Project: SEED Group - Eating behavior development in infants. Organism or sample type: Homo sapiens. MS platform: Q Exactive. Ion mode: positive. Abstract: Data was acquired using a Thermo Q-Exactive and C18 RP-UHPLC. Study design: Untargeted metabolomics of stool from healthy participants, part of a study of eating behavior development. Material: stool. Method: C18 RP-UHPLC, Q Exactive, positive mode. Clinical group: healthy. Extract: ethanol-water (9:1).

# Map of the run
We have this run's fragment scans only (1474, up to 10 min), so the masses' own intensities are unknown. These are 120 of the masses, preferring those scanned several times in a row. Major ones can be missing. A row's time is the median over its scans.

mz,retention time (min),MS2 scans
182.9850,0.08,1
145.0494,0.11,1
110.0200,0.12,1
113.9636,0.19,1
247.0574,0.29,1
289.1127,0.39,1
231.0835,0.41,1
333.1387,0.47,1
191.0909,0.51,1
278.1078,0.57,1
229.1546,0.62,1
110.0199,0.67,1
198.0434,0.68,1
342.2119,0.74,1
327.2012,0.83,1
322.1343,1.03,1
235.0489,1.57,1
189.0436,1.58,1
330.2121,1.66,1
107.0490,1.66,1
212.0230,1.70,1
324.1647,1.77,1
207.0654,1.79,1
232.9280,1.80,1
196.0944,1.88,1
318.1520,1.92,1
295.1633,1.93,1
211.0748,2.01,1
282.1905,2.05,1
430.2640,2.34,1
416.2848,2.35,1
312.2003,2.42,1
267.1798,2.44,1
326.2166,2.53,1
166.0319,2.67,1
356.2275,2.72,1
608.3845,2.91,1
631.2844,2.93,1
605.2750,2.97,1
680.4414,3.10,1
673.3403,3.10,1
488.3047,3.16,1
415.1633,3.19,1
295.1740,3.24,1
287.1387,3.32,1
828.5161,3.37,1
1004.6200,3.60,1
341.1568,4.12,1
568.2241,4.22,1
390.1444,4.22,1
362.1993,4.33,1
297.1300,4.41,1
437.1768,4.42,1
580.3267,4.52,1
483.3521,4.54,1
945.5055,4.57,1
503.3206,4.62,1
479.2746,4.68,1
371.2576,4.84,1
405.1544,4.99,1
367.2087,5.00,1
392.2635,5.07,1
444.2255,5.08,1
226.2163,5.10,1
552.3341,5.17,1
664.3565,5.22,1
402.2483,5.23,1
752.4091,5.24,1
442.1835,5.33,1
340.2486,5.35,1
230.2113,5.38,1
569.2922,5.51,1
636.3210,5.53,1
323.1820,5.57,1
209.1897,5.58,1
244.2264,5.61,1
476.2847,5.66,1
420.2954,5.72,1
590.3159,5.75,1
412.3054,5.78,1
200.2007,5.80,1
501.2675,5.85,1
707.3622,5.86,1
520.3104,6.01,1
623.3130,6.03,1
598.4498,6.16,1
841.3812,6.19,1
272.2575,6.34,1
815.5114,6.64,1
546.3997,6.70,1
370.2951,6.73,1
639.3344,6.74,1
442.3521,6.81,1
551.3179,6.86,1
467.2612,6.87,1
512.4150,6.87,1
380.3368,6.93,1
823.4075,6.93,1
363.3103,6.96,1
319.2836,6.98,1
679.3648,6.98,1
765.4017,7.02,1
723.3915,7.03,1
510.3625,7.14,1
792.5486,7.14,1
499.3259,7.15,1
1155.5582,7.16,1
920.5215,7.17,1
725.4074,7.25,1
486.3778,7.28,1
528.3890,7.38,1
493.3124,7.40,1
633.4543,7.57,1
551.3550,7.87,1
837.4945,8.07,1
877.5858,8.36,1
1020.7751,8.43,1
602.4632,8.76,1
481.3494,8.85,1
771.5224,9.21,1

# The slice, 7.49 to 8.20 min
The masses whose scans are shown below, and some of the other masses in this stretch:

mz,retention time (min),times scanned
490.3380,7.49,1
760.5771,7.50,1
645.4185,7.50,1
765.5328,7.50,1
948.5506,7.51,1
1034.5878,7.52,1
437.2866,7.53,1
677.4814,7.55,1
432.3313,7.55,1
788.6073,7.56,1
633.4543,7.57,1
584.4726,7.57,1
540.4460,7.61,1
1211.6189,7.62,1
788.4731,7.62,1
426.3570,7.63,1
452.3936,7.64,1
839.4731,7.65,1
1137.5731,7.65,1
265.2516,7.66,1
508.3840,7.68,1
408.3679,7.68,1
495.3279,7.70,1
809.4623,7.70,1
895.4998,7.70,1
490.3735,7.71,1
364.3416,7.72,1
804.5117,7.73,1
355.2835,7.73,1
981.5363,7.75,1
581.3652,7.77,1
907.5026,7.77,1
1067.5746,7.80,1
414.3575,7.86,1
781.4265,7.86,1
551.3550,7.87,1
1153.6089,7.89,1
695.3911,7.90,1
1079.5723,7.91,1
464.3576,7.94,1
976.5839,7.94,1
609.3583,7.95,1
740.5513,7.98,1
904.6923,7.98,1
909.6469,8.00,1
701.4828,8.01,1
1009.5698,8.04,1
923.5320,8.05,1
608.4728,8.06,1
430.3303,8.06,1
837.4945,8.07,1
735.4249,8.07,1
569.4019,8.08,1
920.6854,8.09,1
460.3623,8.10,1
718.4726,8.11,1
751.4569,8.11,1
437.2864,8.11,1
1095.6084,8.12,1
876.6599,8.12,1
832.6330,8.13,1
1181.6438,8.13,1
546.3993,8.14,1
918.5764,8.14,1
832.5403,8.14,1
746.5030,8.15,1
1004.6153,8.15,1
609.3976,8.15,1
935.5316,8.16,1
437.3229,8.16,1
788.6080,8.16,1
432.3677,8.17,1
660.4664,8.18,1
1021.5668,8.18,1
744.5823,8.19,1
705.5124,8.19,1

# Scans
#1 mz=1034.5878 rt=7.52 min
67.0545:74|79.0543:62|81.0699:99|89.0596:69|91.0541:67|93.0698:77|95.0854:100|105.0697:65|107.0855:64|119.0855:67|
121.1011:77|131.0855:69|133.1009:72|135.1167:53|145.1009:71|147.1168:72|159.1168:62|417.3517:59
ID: Fragments with one fitting formula: 159.1168 C12H15+, 147.1168 C11H15+, 145.1009 C11H13+, 135.1167 C10H15+, 131.0855 C10H11+, 119.0855 C9H11+, 107.0855 C8H11+, 105.0697 C8H9+, 95.0854 C7H11+, 93.0698 C7H9+, 91.0541 C7H7+, 89.0596 C4H9O2+, 81.0699 C6H9+, 79.0543 C6H7+, 67.0545 C5H7+. Often a marker: 91.0541 (benzyl or tropylium), 89.0596 (polyethylene glycol unit); isomers are possible.

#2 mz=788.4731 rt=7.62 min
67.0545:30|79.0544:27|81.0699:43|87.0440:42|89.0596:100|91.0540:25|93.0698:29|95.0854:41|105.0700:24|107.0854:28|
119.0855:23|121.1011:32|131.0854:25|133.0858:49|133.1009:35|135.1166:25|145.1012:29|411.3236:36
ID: Fragments with one fitting formula: 145.1012 C11H13+, 135.1166 C10H15+, 131.0854 C10H11+, 119.0855 C9H11+, 107.0854 C8H11+, 105.0700 C8H9+, 95.0854 C7H11+, 93.0698 C7H9+, 91.0540 C7H7+, 89.0596 C4H9O2+, 87.0440 C4H7O2+, 81.0699 C6H9+, 79.0544 C6H7+, 67.0545 C5H7+. Often a marker: 91.0540 (benzyl or tropylium), 89.0596 (polyethylene glycol unit); isomers are possible.

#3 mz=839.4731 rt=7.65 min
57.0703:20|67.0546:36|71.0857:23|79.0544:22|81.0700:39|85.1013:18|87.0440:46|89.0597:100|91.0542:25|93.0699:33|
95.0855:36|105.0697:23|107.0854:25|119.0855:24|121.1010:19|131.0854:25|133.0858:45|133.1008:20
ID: Fragments with one fitting formula: 131.0854 C10H11+, 119.0855 C9H11+, 107.0854 C8H11+, 105.0697 C8H9+, 95.0855 C7H11+, 93.0699 C7H9+, 91.0542 C7H7+, 89.0597 C4H9O2+, 87.0440 C4H7O2+, 85.1013 C6H13+, 81.0700 C6H9+, 79.0544 C6H7+, 71.0857 C5H11+, 67.0546 C5H7+, 57.0703 C4H9+. Often a marker: 91.0542 (benzyl or tropylium), 89.0597 (polyethylene glycol unit); isomers are possible.

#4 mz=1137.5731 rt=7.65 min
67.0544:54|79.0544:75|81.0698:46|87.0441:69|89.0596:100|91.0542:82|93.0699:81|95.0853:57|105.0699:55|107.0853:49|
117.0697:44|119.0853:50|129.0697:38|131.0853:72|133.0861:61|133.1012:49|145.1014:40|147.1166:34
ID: Formula C54H88O25 ([M+H]+), rings plus double bonds: 11. No structure assigned.
Peak assignments: 67.0544 C5H7+ | 79.0544 C6H7+ | 81.0698 C6H9+ | 87.0441 C4H7O2+ | 89.0596 C4H9O2+ | 91.0542 C7H7+ | 93.0699 C7H9+ | 95.0853 C7H11+ | 105.0699 C8H9+ | 107.0853 C8H11+ | 117.0697 C9H9+ | 119.0853 C9H11+ | 129.0697 C10H9+ | 131.0853 C10H11+ | 145.1014 C11H13+ | 147.1166 C11H15+

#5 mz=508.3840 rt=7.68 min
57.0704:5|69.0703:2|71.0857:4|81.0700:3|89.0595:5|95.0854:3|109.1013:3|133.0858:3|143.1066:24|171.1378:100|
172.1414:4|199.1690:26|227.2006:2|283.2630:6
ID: C26H54NO8+; most likely C26H50O8 as [M+NH4]+. No structure assigned. Confidence 0.97.
Peak assignments: 57.0704 C4H9+ | 89.0595 C4H9O2+ | 143.1066 C8H15O2+ | 171.1378 C10H19O2+ | 199.1690 C12H23O2+ | 283.2630 C18H35O2+
Structure candidates for C26H50O8 [M+NH4]+, most likely first: CCCCCCCCCC(=O)OCCOCCOCCOCCOCCOC(=O)CCCCC: 0.27 | CCCCCCCCCCCCCCCC(=O)OCCOCCOCCOCCOCC(=O)O: 0.19 | CCCCCCCC(=O)OCCOCCOCCOCCOCCOC(=O)CCCCCCC: 0.06 | something else: 0.48

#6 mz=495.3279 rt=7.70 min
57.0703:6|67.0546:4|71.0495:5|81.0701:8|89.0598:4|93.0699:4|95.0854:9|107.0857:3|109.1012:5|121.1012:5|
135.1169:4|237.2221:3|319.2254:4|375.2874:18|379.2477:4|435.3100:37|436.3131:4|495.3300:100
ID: C26H48NaO7+; most likely C26H48O7 as [M+Na]+. No structure assigned. Confidence 0.98.
Peak assignments: 57.0703 C4H9+ | 67.0546 C5H7+ | 71.0495 C4H7O+ | 81.0701 C6H9+ | 93.0699 C7H9+ | 95.0854 C7H11+ | 107.0857 C8H11+ | 109.1012 C8H13+ | 135.1169 C10H15+ | 237.2221 C16H29O+ | 319.2254 C18H32NaO3+ | 375.2874 C22H40NaO3+ | 435.3100 C26H43O5+ | 495.3300 C26H48NaO7+ precursor

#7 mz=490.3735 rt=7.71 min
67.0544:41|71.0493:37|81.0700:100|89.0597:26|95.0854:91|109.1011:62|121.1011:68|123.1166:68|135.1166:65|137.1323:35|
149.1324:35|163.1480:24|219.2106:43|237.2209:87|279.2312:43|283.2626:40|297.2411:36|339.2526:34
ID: Elutes with scan 6, and together they fit one molecule, C26H48O7, as [M+Na]+ there and [M+NH4]+ here. So this ion is probably C26H52NO7+.
Peak assignments: 67.0544 C5H7+ | 71.0493 C4H7O+ | 81.0700 C6H9+ | 95.0854 C7H11+ | 109.1011 C8H13+ | 123.1166 C9H15+ | 135.1166 C10H15+ | 137.1323 C10H17+ | 149.1324 C11H17+ | 163.1480 C12H19+ | 219.2106 C16H27+ | 237.2209 C16H29O+ | 283.2626 C18H35O2+ | 297.2411 C18H33O3+

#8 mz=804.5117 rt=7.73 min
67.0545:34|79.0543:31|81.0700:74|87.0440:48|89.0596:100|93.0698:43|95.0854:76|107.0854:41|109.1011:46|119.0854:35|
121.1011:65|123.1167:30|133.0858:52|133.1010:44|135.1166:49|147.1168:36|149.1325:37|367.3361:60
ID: Best formula C41H70O14 as [M+NH4]+; not identified further.
Peak assignments: 67.0545 C5H7+ | 79.0543 C6H7+ | 81.0700 C6H9+ | 87.0440 C4H7O2+ | 89.0596 C4H9O2+ | 93.0698 C7H9+ | 95.0854 C7H11+ | 107.0854 C8H11+ | 109.1011 C8H13+ | 119.0854 C9H11+ | 123.1167 C9H15+ | 135.1166 C10H15+ | 147.1168 C11H15+ | 149.1325 C11H17+ | 367.3361 C27H43+

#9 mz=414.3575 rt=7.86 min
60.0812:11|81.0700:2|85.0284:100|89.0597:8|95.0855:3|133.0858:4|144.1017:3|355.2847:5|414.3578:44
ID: [M+H]+ of CAR 17:0, C24H47NO4 (rule-based lipid annotation). Branching and the place of the chain on the backbone are not determined.
Peak assignments: 60.0812 C3H10N+ | 85.0284 C4H5O2+ | 355.2847 C21H39O4+ | 414.3578 C24H48NO4+ precursor

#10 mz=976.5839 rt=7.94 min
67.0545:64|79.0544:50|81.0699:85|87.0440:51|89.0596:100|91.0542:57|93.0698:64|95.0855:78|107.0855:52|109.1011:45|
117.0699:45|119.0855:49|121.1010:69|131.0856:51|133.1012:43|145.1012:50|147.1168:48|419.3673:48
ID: Fragments with one fitting formula: 147.1168 C11H15+, 145.1012 C11H13+, 131.0856 C10H11+, 119.0855 C9H11+, 117.0699 C9H9+, 109.1011 C8H13+, 107.0855 C8H11+, 95.0855 C7H11+, 93.0698 C7H9+, 91.0542 C7H7+, 89.0596 C4H9O2+, 87.0440 C4H7O2+, 81.0699 C6H9+, 79.0544 C6H7+, 67.0545 C5H7+. Often a marker: 91.0542 (benzyl or tropylium), 89.0596 (polyethylene glycol unit); isomers are possible.

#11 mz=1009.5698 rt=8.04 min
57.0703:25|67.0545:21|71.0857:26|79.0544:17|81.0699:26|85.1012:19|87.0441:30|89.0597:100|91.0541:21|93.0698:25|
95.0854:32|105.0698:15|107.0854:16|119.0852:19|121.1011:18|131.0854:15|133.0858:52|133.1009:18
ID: Fragments with one fitting formula: 131.0854 C10H11+, 119.0852 C9H11+, 107.0854 C8H11+, 105.0698 C8H9+, 95.0854 C7H11+, 93.0698 C7H9+, 91.0541 C7H7+, 89.0597 C4H9O2+, 87.0441 C4H7O2+, 85.1012 C6H13+, 81.0699 C6H9+, 79.0544 C6H7+, 71.0857 C5H11+, 67.0545 C5H7+, 57.0703 C4H9+. Often a marker: 91.0541 (benzyl or tropylium), 89.0597 (polyethylene glycol unit); isomers are possible.

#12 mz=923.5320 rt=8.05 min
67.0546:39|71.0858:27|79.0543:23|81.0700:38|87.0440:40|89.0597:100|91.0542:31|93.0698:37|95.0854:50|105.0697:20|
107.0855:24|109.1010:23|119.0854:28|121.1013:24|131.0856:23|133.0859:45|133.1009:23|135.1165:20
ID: Fragments with one fitting formula: 135.1165 C10H15+, 131.0856 C10H11+, 119.0854 C9H11+, 109.1010 C8H13+, 107.0855 C8H11+, 105.0697 C8H9+, 95.0854 C7H11+, 93.0698 C7H9+, 91.0542 C7H7+, 89.0597 C4H9O2+, 87.0440 C4H7O2+, 81.0700 C6H9+, 79.0543 C6H7+, 71.0858 C5H11+, 67.0546 C5H7+. Often a marker: 91.0542 (benzyl or tropylium), 89.0597 (polyethylene glycol unit); isomers are possible.

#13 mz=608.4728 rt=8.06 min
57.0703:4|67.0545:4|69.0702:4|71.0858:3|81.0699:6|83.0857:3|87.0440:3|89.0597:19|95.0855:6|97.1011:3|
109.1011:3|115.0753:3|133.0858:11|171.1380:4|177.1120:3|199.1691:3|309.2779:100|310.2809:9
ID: C32H66NO9+; most likely C32H62O9 as [M+NH4]+. No structure assigned. Confidence 0.95. Likely class: Fatty Acyls.
Peak assignments: 69.0702 C5H9+ | 81.0699 C6H9+ | 95.0855 C7H11+ | 171.1380 C10H19O2+ | 309.2779 C20H37O2+
Structure candidates for C32H62O9 [M+NH4]+, most likely first: CCCCCCCCC=CCCCCCCCC(=O)OCCOCCOCCOCCOCCOCCOCCO (in silico): 0.17 | something else: 0.83

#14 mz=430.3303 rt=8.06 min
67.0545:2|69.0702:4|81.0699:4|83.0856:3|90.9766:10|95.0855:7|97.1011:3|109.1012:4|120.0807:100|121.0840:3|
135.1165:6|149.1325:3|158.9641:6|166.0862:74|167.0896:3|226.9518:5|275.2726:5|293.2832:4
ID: A weak lead: FA 18:1 amide of phenylalanine, C27H43NO3, [M+H]+. Confidence 0.52.
Peak assignments: 81.0699 C6H9+ | 95.0855 C7H11+ | 109.1012 C8H13+ | 120.0807 C8H10N+ | 135.1165 C10H15+ | 166.0862 C9H12NO2+ | 275.2726 C20H35+

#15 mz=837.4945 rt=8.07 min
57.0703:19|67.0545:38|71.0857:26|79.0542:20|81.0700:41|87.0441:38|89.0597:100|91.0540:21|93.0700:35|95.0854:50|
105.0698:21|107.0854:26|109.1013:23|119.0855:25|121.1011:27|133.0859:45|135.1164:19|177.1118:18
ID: Best ion formula, uncertain: C40H78KO15+. This ion alone may not settle the call. Confidence 0.52.
Peak assignments: 57.0703 C4H9+ | 67.0545 C5H7+ | 71.0857 C5H11+ | 79.0542 C6H7+ | 81.0700 C6H9+ | 87.0441 C4H7O2+ | 89.0597 C4H9O2+ | 91.0540 C7H7+ | 93.0700 C7H9+ | 95.0854 C7H11+ | 105.0698 C8H9+ | 107.0854 C8H11+ | 109.1013 C8H13+ | 119.0855 C9H11+ | 135.1164 C10H15+ | 177.1118 C8H17O4+

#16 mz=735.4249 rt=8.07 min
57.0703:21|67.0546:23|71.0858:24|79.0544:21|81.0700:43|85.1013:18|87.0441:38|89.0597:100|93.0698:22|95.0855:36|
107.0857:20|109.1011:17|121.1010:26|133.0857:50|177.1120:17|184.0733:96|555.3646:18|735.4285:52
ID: Fragments with one fitting formula: 109.1011 C8H13+, 107.0857 C8H11+, 95.0855 C7H11+, 93.0698 C7H9+, 89.0597 C4H9O2+, 87.0441 C4H7O2+, 85.1013 C6H13+, 81.0700 C6H9+, 79.0544 C6H7+, 71.0858 C5H11+, 67.0546 C5H7+, 57.0703 C4H9+. Often a marker: 89.0597 (polyethylene glycol unit); isomers are possible.

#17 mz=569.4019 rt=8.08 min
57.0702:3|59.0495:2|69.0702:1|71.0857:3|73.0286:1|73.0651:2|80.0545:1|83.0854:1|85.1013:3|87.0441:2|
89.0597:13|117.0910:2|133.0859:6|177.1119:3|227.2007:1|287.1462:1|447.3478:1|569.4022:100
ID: C30H58NaO8+; most likely C30H58O8 as [M+Na]+. No structure assigned. This ion alone may not settle the call. Confidence 0.72.
Peak assignments: 57.0702 C4H9+ | 59.0495 C3H7O+ | 69.0702 C5H9+ | 71.0857 C5H11+ | 73.0286 C3H5O2+ | 73.0651 C4H9O+ | 83.0854 C6H11+ | 85.1013 C6H13+ | 87.0441 C4H7O2+ | 117.0910 C6H13O2+ | 227.2007 C14H27O2+ | 287.1462 C12H24NaO6+ | 447.3478 C28H47O4+ | 569.4022 C30H58NaO8+ precursor

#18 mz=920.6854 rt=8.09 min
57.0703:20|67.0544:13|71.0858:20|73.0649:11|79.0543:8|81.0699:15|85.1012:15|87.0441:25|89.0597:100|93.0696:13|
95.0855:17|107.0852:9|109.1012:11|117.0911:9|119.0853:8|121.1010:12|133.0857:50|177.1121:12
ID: C46H98NO16+; most likely C46H94O16 as [M+NH4]+. No structure assigned. Confidence 0.85. Likely class: Organooxygen compounds. This scan alone may not settle the call.
Peak assignments: 57.0703 C4H9+ | 67.0544 C5H7+ | 71.0858 C5H11+ | 73.0649 C4H9O+ | 79.0543 C6H7+ | 81.0699 C6H9+ | 85.1012 C6H13+ | 87.0441 C4H7O2+ | 89.0597 C4H9O2+ | 93.0696 C7H9+ | 95.0855 C7H11+ | 107.0852 C8H11+ | 109.1012 C8H13+ | 117.0911 C6H13O2+ | 119.0853 C9H11+ | 177.1121 C8H17O4+
Structure candidates for C46H94O16 [M+NH4]+, most likely first: CCCCCCCCCCCCCCCCOCCOCCOCCOCCOCCOCCOCCOCCOCCOCCOCCOCCOCCOCCOCCO: 0.30 | something else: 0.70

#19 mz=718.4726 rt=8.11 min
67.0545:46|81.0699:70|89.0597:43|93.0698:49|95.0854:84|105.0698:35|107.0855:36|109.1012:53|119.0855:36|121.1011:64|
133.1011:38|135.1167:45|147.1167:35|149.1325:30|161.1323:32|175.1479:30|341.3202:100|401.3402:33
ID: Ion C37H68NO12+; neutral C37H64O12, RDBE 6; structure open.
Peak assignments: 67.0545 C5H7+ | 81.0699 C6H9+ | 89.0597 C4H9O2+ | 93.0698 C7H9+ | 95.0854 C7H11+ | 105.0698 C8H9+ | 107.0855 C8H11+ | 109.1012 C8H13+ | 119.0855 C9H11+ | 135.1167 C10H15+ | 147.1167 C11H15+ | 149.1325 C11H17+ | 161.1323 C12H17+ | 175.1479 C13H19+ | 341.3202 C25H41+ | 401.3402 C27H45O2+

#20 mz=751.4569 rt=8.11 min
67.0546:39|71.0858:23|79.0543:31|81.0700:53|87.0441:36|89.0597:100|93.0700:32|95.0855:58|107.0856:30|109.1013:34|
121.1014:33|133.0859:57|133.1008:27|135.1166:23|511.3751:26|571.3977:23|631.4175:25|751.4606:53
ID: Candidate ion formulas, none certain: C36H67N2O14+ 0.09. Fragments with one fitting formula: 135.1166 C10H15+, 109.1013 C8H13+, 107.0856 C8H11+, 95.0855 C7H11+, 93.0700 C7H9+, 89.0597 C4H9O2+, 87.0441 C4H7O2+, 81.0700 C6H9+, 79.0543 C6H7+, 71.0858 C5H11+, 67.0546 C5H7+. Often a marker: 89.0597 (polyethylene glycol unit); isomers are possible.

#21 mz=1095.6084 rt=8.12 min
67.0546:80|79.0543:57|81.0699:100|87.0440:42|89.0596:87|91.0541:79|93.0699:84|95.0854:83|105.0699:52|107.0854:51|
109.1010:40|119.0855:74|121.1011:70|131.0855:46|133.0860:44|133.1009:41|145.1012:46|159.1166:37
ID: Fragments with one fitting formula: 159.1166 C12H15+, 145.1012 C11H13+, 131.0855 C10H11+, 119.0855 C9H11+, 109.1010 C8H13+, 107.0854 C8H11+, 105.0699 C8H9+, 95.0854 C7H11+, 93.0699 C7H9+, 91.0541 C7H7+, 89.0596 C4H9O2+, 87.0440 C4H7O2+, 81.0699 C6H9+, 79.0543 C6H7+, 67.0546 C5H7+. Often a marker: 91.0541 (benzyl or tropylium), 89.0596 (polyethylene glycol unit); isomers are possible.

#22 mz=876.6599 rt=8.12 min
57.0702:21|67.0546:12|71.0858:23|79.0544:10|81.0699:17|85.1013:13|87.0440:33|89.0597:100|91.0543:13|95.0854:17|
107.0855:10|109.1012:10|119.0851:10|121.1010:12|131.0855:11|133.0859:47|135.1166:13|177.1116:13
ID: [M+NH4]+ of C44H90O15; a weak lead is CCCCCCCCCCCCCCCCOCCOCCOCCOCCOCCOCCOCCOCCOCCOCCOCCOCCOCCOCCO or something close to it. Confidence 0.51. Likely class: Organooxygen compounds. This scan alone may not settle the call.
Peak assignments: 57.0702 C4H9+ | 67.0546 C5H7+ | 71.0858 C5H11+ | 79.0544 C6H7+ | 81.0699 C6H9+ | 85.1013 C6H13+ | 87.0440 C4H7O2+ | 89.0597 C4H9O2+ | 91.0543 C7H7+ | 95.0854 C7H11+ | 107.0855 C8H11+ | 109.1012 C8H13+ | 119.0851 C9H11+ | 131.0855 C10H11+ | 135.1166 C10H15+ | 177.1116 C8H17O4+
Structure candidates for C44H90O15 [M+NH4]+, most likely first: CCCCCCCCCCCCCCCCOCCOCCOCCOCCOCCOCCOCCOCCOCCOCCOCCOCCOCCOCCO: 0.34 | something else: 0.66

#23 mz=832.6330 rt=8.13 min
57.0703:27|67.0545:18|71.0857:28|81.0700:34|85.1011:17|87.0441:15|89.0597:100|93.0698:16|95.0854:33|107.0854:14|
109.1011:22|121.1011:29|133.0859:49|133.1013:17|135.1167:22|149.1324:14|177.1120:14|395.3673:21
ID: [M+NH4]+ of C42H86O14; a weak lead is CCCCCCCCCCCCCCCCOCCOCCOCCOCCOCCOCCOCCOCCOCCOCCOCCOCCOCCO or something close to it. Confidence 0.51. Likely class: Organooxygen compounds. This scan alone may not settle the call.
Peak assignments: 57.0703 C4H9+ | 67.0545 C5H7+ | 71.0857 C5H11+ | 81.0700 C6H9+ | 85.1011 C6H13+ | 87.0441 C4H7O2+ | 89.0597 C4H9O2+ | 93.0698 C7H9+ | 95.0854 C7H11+ | 107.0854 C8H11+ | 109.1011 C8H13+ | 135.1167 C10H15+ | 149.1324 C11H17+ | 177.1120 C8H17O4+ | 395.3673 C29H47+

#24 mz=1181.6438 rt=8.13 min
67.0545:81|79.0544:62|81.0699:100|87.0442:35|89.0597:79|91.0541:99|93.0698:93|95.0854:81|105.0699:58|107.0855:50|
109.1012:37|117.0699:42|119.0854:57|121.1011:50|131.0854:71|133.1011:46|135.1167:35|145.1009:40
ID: Fragments with one fitting formula: 145.1009 C11H13+, 135.1167 C10H15+, 131.0854 C10H11+, 119.0854 C9H11+, 117.0699 C9H9+, 109.1012 C8H13+, 107.0855 C8H11+, 105.0699 C8H9+, 95.0854 C7H11+, 93.0698 C7H9+, 91.0541 C7H7+, 89.0597 C4H9O2+, 87.0442 C4H7O2+, 81.0699 C6H9+, 79.0544 C6H7+, 67.0545 C5H7+. Often a marker: 91.0541 (benzyl or tropylium), 89.0597 (polyethylene glycol unit); isomers are possible.

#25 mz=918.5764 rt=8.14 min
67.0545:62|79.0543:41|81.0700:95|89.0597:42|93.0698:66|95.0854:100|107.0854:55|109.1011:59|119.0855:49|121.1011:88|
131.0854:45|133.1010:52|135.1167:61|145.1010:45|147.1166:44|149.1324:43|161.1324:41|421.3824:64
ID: Fragments with one fitting formula: 161.1324 C12H17+, 149.1324 C11H17+, 147.1166 C11H15+, 145.1010 C11H13+, 135.1167 C10H15+, 131.0854 C10H11+, 119.0855 C9H11+, 109.1011 C8H13+, 107.0854 C8H11+, 95.0854 C7H11+, 93.0698 C7H9+, 89.0597 C4H9O2+, 81.0700 C6H9+, 79.0543 C6H7+, 67.0545 C5H7+. Often a marker: 89.0597 (polyethylene glycol unit); isomers are possible.

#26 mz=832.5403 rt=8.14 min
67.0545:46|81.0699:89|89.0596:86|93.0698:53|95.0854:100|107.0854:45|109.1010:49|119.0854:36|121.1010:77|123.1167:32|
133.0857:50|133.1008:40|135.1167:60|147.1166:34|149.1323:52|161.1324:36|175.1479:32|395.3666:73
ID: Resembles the [M+NH4]+ spectrum of 26-(Hexopyranosyloxy)-1,21-dihydroxy-9,19-cyclolanost-24-en-3-yl hexopyranoside (CC(=CCCC(CO)C1CCC2(C)C3CCC4C(C)(C)C(OC5OC(CO)C(O)C(O)C5O)CC(O)C45CC35CCC12C)COC1OC(CO)C(O)C(O)C1O, m/z 816.5104); the precursor differs by +CH4. Ion C43H78NO14+, neutral C43H74O14. The formula is firmer than the structure.
Peak assignments: 67.0545 C5H7+ | 81.0699 C6H9+ | 93.0698 C7H9+ | 95.0854 C7H11+ | 107.0854 C8H11+ | 109.1010 C8H13+ | 119.0854 C9H11+ | 123.1167 C9H15+ | 135.1167 C10H15+ | 147.1166 C11H15+ | 149.1323 C11H17+ | 161.1324 C12H17+ | 175.1479 C13H19+

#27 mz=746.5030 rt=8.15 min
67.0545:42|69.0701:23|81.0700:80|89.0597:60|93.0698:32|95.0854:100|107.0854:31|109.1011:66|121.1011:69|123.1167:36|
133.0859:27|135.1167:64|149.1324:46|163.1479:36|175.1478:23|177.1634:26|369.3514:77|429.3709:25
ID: Candidate ion formulas, none certain: C39H72NO12+ 0.57. Assuming C39H72NO12+: assigned ions: 429.3709 C29H49O2+, 369.3514 C27H45+, 177.1634 C13H21+, 175.1478 C13H19+, 163.1479 C12H19+, 149.1324 C11H17+, 135.1167 C10H15+, 123.1167 C9H15+, 109.1011 C8H13+, 107.0854 C8H11+, 95.0854 C7H11+, 93.0698 C7H9+, 89.0597 C4H9O2+, 81.0700 C6H9+, 69.0701 C5H9+, 67.0545 C5H7+.

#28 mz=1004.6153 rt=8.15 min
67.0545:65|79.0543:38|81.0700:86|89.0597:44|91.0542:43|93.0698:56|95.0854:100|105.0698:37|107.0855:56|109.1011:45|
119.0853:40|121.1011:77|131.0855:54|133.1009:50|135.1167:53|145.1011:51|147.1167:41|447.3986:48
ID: Fragments with one fitting formula: 147.1167 C11H15+, 145.1011 C11H13+, 135.1167 C10H15+, 131.0855 C10H11+, 119.0853 C9H11+, 109.1011 C8H13+, 107.0855 C8H11+, 105.0698 C8H9+, 95.0854 C7H11+, 93.0698 C7H9+, 91.0542 C7H7+, 89.0597 C4H9O2+, 81.0700 C6H9+, 79.0543 C6H7+, 67.0545 C5H7+. Often a marker: 91.0542 (benzyl or tropylium), 89.0597 (polyethylene glycol unit); isomers are possible.

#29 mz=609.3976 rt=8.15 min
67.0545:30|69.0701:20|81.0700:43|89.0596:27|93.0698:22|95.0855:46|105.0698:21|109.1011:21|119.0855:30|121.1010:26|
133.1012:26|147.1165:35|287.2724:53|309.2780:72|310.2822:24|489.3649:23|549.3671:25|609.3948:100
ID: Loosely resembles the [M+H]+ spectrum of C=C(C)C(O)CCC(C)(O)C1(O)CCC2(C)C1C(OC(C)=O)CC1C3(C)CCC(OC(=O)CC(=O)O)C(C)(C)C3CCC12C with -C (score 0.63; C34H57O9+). Fragments with one fitting formula: 147.1165 C11H15+, 119.0855 C9H11+, 109.1011 C8H13+, 105.0698 C8H9+, 95.0855 C7H11+, 93.0698 C7H9+, 89.0596 C4H9O2+, 81.0700 C6H9+, 69.0701 C5H9+, 67.0545 C5H7+. Often a marker: 89.0596 (polyethylene glycol unit); isomers are possible.

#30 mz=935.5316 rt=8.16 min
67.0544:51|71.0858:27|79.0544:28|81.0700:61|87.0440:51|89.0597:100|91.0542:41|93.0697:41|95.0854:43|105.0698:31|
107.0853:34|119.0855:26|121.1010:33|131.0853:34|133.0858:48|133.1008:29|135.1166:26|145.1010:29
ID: Fragments with one fitting formula: 145.1010 C11H13+, 135.1166 C10H15+, 131.0853 C10H11+, 119.0855 C9H11+, 107.0853 C8H11+, 105.0698 C8H9+, 95.0854 C7H11+, 93.0697 C7H9+, 91.0542 C7H7+, 89.0597 C4H9O2+, 87.0440 C4H7O2+, 81.0700 C6H9+, 79.0544 C6H7+, 71.0858 C5H11+, 67.0544 C5H7+. Often a marker: 91.0542 (benzyl or tropylium), 89.0597 (polyethylene glycol unit); isomers are possible.

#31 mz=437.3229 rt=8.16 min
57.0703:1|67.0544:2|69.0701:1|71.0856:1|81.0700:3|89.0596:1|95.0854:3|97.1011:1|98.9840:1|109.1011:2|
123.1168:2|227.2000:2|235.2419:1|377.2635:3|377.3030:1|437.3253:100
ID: Best ion formula, uncertain: C24H46NaO5+. Confidence 0.62.
Peak assignments: 57.0703 C4H9+ | 67.0544 C5H7+ | 69.0701 C5H9+ | 71.0856 C5H11+ | 81.0700 C6H9+ | 95.0854 C7H11+ | 97.1011 C7H13+ | 109.1011 C8H13+ | 123.1168 C9H15+ | 227.2000 C14H27O2+ | 235.2419 C17H31+ | 377.3030 C22H42NaO3+ | 437.3253 C24H46NaO5+ precursor

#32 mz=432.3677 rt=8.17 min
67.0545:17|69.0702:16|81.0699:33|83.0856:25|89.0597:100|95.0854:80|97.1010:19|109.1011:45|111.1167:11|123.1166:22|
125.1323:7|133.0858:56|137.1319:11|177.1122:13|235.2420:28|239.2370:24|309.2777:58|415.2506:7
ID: [M+NH4]+ of C24H46O5; a weak lead is 2-[2-(2-hydroxyethoxy)ethoxy]ethyl (Z)-octadec-9-enoate, CCCCCCCCC=CCCCCCCCC(=O)OCCOCCOCCO or something close to it. Confidence 0.61.
Peak assignments: 67.0545 C5H7+ | 69.0702 C5H9+ | 81.0699 C6H9+ | 83.0856 C6H11+ | 95.0854 C7H11+ | 97.1010 C7H13+ | 109.1011 C8H13+ | 111.1167 C8H15+ | 123.1166 C9H15+ | 125.1323 C9H17+ | 137.1319 C10H17+ | 235.2420 C17H31+ | 239.2370 C16H31O+

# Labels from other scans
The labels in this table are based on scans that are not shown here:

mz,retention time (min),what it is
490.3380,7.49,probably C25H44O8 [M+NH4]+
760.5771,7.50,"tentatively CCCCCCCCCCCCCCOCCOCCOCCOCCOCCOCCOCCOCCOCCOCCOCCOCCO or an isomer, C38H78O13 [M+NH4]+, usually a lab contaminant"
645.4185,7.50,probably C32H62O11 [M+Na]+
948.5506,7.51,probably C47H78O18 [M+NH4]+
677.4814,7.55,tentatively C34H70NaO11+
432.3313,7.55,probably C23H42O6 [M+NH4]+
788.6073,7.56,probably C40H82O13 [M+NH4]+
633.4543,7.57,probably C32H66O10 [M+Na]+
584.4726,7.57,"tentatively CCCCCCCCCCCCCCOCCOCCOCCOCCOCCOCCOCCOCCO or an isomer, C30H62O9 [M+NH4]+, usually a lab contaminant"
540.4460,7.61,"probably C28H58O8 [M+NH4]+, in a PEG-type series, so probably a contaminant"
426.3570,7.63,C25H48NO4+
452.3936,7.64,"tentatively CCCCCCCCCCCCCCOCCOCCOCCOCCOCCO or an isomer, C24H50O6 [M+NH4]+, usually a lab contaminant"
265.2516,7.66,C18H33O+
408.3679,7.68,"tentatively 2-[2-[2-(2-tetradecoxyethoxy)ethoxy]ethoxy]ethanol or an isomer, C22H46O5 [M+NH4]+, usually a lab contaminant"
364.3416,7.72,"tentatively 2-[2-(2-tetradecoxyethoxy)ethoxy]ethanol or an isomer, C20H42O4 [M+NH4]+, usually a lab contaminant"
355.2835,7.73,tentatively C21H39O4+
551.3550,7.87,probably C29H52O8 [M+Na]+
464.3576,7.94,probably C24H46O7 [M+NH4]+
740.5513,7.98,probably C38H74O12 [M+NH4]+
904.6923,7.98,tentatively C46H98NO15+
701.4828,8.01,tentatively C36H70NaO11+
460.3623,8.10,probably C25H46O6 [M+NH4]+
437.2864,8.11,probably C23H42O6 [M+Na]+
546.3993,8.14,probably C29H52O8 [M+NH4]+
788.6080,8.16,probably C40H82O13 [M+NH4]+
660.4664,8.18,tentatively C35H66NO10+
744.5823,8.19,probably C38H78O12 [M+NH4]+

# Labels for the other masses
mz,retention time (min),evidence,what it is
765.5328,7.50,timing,"probably [M+Na]+ of the molecule that gives 760.5771 (C38H78O13), usually a lab contaminant"
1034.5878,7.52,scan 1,not assigned
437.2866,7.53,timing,probably [M+Na]+ of the molecule that gives 432.3313 (C23H42O6)
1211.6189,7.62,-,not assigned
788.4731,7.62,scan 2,not assigned
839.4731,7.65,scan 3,not assigned
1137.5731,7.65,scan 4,probably C54H88O25 [M+H]+
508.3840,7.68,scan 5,probably C26H50O8 [M+NH4]+
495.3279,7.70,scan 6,probably C26H48O7 [M+Na]+
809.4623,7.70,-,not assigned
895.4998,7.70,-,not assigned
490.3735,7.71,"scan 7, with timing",probably [M+NH4]+ of the molecule that gives 495.3279 (C26H48O7)
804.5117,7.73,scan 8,probably C41H70O14 [M+NH4]+
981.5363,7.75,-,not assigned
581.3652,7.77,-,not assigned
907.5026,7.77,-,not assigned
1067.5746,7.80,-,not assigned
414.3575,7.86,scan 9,"CAR 17:0, C24H47NO4 [M+H]+"
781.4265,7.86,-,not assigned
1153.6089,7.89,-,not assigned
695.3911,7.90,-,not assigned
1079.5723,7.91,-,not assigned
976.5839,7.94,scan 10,not assigned
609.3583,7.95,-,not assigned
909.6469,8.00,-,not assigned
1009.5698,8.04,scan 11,not assigned
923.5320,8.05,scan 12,not assigned
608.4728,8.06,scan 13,probably C32H62O9 [M+NH4]+
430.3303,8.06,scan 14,"tentatively FA 18:1 amide of phenylalanine, C27H43NO3 [M+H]+"
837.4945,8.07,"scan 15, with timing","tentatively C40H78KO15+, though it may just be [M+Na]+ of the molecule that gives 832.5403 (C43H74O14)"
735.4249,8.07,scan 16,not assigned
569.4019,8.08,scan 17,probably C30H58O8 [M+Na]+
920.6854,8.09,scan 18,probably C46H94O16 [M+NH4]+
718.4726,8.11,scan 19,C37H68NO12+
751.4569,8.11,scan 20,not assigned
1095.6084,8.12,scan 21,not assigned
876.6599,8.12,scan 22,"tentatively CCCCCCCCCCCCCCCCOCCOCCOCCOCCOCCOCCOCCOCCOCCOCCOCCOCCOCCOCCO or an isomer, C44H90O15 [M+NH4]+, usually a lab contaminant"
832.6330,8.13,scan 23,"tentatively CCCCCCCCCCCCCCCCOCCOCCOCCOCCOCCOCCOCCOCCOCCOCCOCCOCCOCCO or an isomer, C42H86O14 [M+NH4]+, usually a lab contaminant"
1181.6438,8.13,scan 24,not assigned
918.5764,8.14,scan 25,not assigned
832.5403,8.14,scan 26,probably C43H74O14 [M+NH4]+
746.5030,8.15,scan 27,not assigned
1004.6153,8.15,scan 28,not assigned
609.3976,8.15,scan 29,not assigned
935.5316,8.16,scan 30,not assigned
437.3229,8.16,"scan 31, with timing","probably [M+Na]+ of the molecule that gives 432.3677 (C24H46O5), usually a lab contaminant"
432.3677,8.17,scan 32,"tentatively 2-[2-(2-hydroxyethoxy)ethoxy]ethyl (Z)-octadec-9-enoate or an isomer, C24H46O5 [M+NH4]+, usually a lab contaminant"
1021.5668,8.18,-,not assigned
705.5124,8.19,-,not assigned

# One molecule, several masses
- At 7.50 min, 2 masses probably come from one molecule, tentatively CCCCCCCCCCCCCCOCCOCCOCCOCCOCCOCCOCCOCCOCCOCCOCCOCCO or an isomer (C38H78O13), usually a lab contaminant: 760.5771 [M+NH4]+ and 765.5328 [M+Na]+.
- At 7.55 min, 2 masses probably come from one molecule, C23H42O6: 432.3313 [M+NH4]+ and 437.2866 [M+Na]+.
- At 7.70 min, 2 masses probably come from one molecule, C26H48O7: 495.3279 [M+Na]+ and 490.3735 [M+NH4]+.
- At 8.17 min, 2 masses probably come from one molecule, tentatively 2-[2-(2-hydroxyethoxy)ethoxy]ethyl (Z)-octadec-9-enoate or an isomer (C24H46O5), usually a lab contaminant: 432.3677 [M+NH4]+ and 437.3229 [M+Na]+.